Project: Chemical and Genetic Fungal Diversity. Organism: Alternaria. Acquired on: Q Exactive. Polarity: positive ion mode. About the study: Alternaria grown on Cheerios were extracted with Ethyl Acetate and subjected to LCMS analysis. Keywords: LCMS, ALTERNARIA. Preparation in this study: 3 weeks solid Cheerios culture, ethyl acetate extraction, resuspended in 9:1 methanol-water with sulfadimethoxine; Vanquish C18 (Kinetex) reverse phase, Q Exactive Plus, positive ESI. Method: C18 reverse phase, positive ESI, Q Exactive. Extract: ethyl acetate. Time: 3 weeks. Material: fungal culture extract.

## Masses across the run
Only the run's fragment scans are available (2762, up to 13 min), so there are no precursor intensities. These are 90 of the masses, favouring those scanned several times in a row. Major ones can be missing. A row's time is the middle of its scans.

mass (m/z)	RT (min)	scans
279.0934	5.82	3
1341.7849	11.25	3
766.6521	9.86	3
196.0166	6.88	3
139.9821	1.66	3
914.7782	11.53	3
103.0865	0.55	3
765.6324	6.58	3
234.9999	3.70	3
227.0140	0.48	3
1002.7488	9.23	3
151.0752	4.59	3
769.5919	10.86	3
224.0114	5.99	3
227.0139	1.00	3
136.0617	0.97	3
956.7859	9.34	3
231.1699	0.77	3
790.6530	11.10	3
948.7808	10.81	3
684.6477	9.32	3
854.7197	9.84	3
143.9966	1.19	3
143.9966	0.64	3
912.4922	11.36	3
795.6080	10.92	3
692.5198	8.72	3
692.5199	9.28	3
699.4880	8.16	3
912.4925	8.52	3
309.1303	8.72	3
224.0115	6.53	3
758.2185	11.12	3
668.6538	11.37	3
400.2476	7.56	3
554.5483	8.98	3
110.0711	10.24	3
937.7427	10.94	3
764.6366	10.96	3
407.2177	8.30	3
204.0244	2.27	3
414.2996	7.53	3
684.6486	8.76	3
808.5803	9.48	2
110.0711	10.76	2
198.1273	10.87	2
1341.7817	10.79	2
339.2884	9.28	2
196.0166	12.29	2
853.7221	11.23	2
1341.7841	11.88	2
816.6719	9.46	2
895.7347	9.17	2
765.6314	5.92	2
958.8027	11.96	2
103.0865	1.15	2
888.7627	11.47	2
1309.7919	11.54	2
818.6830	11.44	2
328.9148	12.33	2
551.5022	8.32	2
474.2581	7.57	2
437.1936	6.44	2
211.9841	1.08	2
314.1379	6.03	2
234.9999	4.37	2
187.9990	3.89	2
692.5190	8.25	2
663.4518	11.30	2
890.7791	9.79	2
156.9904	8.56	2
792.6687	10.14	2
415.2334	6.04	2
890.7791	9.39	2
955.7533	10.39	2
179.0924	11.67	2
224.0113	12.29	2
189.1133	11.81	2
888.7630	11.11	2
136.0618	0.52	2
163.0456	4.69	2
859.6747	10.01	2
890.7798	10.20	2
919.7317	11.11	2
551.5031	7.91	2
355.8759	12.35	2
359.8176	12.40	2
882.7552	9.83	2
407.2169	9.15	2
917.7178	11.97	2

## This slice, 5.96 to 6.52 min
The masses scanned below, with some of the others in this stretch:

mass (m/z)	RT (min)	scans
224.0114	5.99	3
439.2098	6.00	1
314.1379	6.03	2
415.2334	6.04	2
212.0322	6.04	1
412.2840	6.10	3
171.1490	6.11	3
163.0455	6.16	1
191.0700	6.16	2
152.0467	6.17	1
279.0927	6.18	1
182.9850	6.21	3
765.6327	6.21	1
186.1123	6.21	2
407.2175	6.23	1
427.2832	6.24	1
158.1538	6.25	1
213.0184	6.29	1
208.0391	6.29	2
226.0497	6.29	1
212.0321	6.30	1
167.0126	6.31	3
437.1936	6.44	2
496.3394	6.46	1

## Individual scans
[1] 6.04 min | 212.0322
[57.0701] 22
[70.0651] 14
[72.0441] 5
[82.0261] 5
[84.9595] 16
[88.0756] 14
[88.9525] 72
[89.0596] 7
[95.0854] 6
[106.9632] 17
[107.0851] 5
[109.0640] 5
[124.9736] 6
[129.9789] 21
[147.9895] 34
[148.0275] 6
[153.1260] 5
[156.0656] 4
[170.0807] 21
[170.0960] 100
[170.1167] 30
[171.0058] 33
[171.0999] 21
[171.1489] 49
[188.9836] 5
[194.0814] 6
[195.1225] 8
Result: Fragments with one fitting formula: 89.0596 C4H9O2+, 88.0756 C4H10NO+, 70.0651 C4H8N+, 57.0701 C4H9+. Formula: undetermined. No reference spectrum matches.

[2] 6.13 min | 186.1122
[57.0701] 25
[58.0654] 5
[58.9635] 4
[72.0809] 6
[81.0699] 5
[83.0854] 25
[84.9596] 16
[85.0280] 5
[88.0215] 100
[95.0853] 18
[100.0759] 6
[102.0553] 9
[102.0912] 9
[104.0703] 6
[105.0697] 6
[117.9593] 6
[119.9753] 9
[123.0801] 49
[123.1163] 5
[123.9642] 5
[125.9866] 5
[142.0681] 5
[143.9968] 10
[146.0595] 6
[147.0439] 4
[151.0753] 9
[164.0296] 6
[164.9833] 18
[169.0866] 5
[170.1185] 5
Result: Likely formula C9H12O3 ([M+NH4]+, ion C9H16NO3+). Some main peaks are unassigned, so the spectrum may be mixed.

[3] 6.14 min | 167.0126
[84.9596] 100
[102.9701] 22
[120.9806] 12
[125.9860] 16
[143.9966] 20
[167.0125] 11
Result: Likely inorganic or metal-containing ion.

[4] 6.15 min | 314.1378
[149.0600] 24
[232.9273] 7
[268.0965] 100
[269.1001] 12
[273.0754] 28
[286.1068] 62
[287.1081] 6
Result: [M+H]+ of C18H19NO4; best candidate, uncertain: Coumarin 314, CCOC(=O)c1cc2cc3c4c(c2oc1=O)CCCN4CCC3.
Candidates for C18H19NO4 [M+H]+, with the chance of each:
Coumarin 314, CCOC(=O)c1cc2cc3c4c(c2oc1=O)CCCN4CCC3, p=0.60
other, p=0.40
Assigned peaks:
149.0600 C9H9O2+
268.0965 C16H14NO3+ loss of C2H6O
286.1068 C16H16NO4+ loss of C2H4

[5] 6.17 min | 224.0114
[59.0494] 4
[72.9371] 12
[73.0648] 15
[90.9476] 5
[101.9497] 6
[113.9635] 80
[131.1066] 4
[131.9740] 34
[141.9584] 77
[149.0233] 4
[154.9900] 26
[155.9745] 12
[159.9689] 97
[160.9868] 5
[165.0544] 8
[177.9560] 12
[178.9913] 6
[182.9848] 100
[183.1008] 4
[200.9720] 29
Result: Likely inorganic or metal-containing ion.

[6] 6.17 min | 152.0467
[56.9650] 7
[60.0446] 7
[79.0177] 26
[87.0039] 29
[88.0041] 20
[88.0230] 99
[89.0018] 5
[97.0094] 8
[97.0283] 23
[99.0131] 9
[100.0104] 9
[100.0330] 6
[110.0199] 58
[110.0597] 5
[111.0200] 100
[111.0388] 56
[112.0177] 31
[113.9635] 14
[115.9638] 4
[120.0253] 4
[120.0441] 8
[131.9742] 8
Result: Fragments with one fitting formula: 97.0283 C5H5O2+, 79.0177 C5H3O+, 60.0446 C2H6NO+. Formula: undetermined. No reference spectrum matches.

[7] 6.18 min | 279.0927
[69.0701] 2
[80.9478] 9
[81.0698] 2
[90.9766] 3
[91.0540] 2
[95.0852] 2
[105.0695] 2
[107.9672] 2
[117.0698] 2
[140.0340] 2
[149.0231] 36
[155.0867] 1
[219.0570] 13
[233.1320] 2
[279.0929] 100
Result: The ion is C18H16OP+.

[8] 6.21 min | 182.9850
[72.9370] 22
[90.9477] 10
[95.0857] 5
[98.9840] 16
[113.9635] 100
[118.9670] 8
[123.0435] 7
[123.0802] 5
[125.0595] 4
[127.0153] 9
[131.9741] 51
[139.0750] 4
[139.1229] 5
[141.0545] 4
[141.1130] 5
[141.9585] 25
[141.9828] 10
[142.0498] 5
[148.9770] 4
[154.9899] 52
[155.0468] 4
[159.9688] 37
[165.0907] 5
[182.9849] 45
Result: Likely inorganic or metal-containing ion.

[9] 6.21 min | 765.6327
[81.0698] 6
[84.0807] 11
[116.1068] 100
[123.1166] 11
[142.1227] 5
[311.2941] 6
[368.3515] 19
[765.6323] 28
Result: Fragments with one fitting formula: 123.1166 C9H15+, 116.1068 C6H14NO+, 84.0807 C5H10N+, 81.0698 C6H9+. Formula: undetermined. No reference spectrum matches.

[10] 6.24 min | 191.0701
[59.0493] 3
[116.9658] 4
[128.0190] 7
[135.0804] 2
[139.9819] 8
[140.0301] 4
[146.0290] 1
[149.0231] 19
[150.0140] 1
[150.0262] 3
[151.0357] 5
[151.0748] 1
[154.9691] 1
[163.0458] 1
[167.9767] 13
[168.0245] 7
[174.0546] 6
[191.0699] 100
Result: The ion is C11H11O3+. This scan alone may not settle the call.

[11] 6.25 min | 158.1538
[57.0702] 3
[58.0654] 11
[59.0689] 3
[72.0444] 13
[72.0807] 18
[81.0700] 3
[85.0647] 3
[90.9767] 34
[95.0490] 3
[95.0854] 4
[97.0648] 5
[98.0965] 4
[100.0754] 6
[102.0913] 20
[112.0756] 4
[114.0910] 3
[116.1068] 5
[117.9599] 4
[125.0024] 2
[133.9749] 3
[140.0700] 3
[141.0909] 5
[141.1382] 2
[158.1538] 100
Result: Likely formula C9H19NO ([M+H]+, ion C9H20NO+).
Assigned peaks:
57.0702 C4H9+
58.0654 C3H8N+
72.0444 C3H6NO+ loss of C6H14
72.0807 C4H10N+ loss of C5H10O
81.0700 C6H9+
85.0647 C5H9O+ loss of C4H11N
95.0854 C7H11+
98.0965 C6H12N+ loss of C3H8O
100.0754 C5H10NO+ loss of C4H10
102.0913 C5H12NO+ loss of C4H8
114.0910 C6H12NO+ loss of C3H8
116.1068 C6H14NO+ loss of C3H6
158.1538 precursor

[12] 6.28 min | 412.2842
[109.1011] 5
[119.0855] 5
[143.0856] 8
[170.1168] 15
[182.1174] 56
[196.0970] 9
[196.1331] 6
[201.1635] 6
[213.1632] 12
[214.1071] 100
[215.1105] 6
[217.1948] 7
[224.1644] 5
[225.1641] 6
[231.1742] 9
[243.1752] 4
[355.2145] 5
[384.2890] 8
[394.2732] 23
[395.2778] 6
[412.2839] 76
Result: The ion is C26H38NO3+.
Assigned peaks:
109.1011 C8H13+
119.0855 C9H11+
143.0856 C11H11+
170.1168 C9H16NO2+
182.1174 C10H16NO2+
196.0970 C10H14NO3+
196.1331 C11H18NO2+
201.1635 C15H21+
213.1632 C16H21+
217.1948 C16H25+
224.1644 C13H22NO2+
225.1641 C17H21+
231.1742 C16H23O+
384.2890 C25H38NO2+ loss of CO
394.2732 C26H36NO2+ loss of H2O
412.2839 precursor

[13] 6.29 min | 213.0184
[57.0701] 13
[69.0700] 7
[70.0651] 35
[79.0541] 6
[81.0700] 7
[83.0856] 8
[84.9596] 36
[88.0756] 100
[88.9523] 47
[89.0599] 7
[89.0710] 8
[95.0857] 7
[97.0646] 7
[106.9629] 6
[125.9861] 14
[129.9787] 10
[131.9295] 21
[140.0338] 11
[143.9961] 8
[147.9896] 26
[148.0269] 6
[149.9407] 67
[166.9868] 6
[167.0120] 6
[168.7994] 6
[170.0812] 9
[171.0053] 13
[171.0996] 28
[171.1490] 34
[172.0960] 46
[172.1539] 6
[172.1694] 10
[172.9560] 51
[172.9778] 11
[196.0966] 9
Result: Fragments with one fitting formula: 140.0338 C6H6NO3+, 89.0710 C3H9N2O+. Formula: undetermined. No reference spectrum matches.

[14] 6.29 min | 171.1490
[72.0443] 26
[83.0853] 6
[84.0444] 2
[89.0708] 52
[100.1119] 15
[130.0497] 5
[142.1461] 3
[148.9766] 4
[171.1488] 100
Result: Likely formula C9H18N2O ([M+H]+, ion C9H19N2O+).
Assigned peaks:
72.0443 C3H6NO+ loss of C6H13N
83.0853 C6H11+ loss of C3H8N2O
84.0444 C4H6NO+ loss of C5H13N
89.0708 C3H9N2O+ loss of C6H10
100.1119 C6H14N+ loss of C3H5NO
171.1488 precursor

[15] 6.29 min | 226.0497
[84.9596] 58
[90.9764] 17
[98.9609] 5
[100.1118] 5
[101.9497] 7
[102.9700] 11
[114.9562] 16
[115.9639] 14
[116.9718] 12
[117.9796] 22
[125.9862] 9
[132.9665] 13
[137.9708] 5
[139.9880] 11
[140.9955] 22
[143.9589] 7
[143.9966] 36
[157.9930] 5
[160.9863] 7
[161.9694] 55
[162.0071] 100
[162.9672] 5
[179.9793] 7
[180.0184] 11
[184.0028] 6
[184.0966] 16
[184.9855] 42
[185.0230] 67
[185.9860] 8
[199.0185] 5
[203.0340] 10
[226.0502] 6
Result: Likely calcium adduct ion: CaC7H12N3O3+.

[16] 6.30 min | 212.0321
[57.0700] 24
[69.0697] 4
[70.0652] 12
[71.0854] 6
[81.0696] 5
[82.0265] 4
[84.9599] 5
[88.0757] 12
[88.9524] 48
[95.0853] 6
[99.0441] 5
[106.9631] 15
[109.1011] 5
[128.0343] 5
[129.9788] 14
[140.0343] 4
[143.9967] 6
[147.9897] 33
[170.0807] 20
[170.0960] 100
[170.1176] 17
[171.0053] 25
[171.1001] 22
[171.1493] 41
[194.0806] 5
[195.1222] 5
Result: Fragments with one fitting formula: 128.0343 C5H6NO3+, 88.0757 C4H10NO+, 70.0652 C4H8N+, 57.0700 C4H9+. Formula: undetermined. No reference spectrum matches.

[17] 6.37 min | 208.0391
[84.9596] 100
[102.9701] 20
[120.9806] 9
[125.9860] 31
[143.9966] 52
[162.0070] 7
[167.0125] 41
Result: Likely calcium adduct ion: CaC7H10N3O2+.

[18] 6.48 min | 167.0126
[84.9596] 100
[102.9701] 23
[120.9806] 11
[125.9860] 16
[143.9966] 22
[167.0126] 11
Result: Likely inorganic or metal-containing ion.

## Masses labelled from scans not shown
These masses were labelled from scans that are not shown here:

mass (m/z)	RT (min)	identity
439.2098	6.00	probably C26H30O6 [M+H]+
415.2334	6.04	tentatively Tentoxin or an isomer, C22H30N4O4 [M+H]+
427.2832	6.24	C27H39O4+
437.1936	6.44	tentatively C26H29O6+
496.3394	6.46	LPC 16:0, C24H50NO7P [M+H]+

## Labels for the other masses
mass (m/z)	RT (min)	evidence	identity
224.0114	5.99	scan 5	probably an inorganic or metal-containing ion
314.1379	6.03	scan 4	tentatively Coumarin 314, C18H19NO4 [M+H]+, usually a lab contaminant
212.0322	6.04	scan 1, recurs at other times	unknown (perhaps background, or a peak's tail)
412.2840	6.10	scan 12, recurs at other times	C26H38NO3+ (perhaps background, or a peak's tail)
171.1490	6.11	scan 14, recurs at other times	probably C9H18N2O [M+H]+ (perhaps background, or a peak's tail)
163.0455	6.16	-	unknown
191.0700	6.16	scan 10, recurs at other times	probably C11H11O3+ (perhaps background, or a peak's tail)
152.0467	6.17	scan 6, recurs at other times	unknown (perhaps background, or a peak's tail)
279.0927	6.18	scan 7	probably C18H16OP+
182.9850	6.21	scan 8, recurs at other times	probably an inorganic or metal-containing ion (perhaps background, or a peak's tail)
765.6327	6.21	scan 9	unknown
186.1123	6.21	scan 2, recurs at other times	probably C9H12O3 [M+NH4]+ (the spectrum may be mixed) (perhaps background, or a peak's tail)
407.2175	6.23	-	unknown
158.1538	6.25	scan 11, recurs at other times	probably C9H19NO [M+H]+ (perhaps background, or a peak's tail)
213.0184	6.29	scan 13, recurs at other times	unknown (perhaps background, or a peak's tail)
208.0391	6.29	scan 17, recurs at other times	probably a calcium adduct ion (perhaps background, or a peak's tail)
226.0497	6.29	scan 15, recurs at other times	probably a calcium adduct ion (perhaps background, or a peak's tail)
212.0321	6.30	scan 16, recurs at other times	unknown (perhaps background, or a peak's tail)
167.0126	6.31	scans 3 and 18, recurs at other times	probably an inorganic or metal-containing ion (perhaps background, or a peak's tail)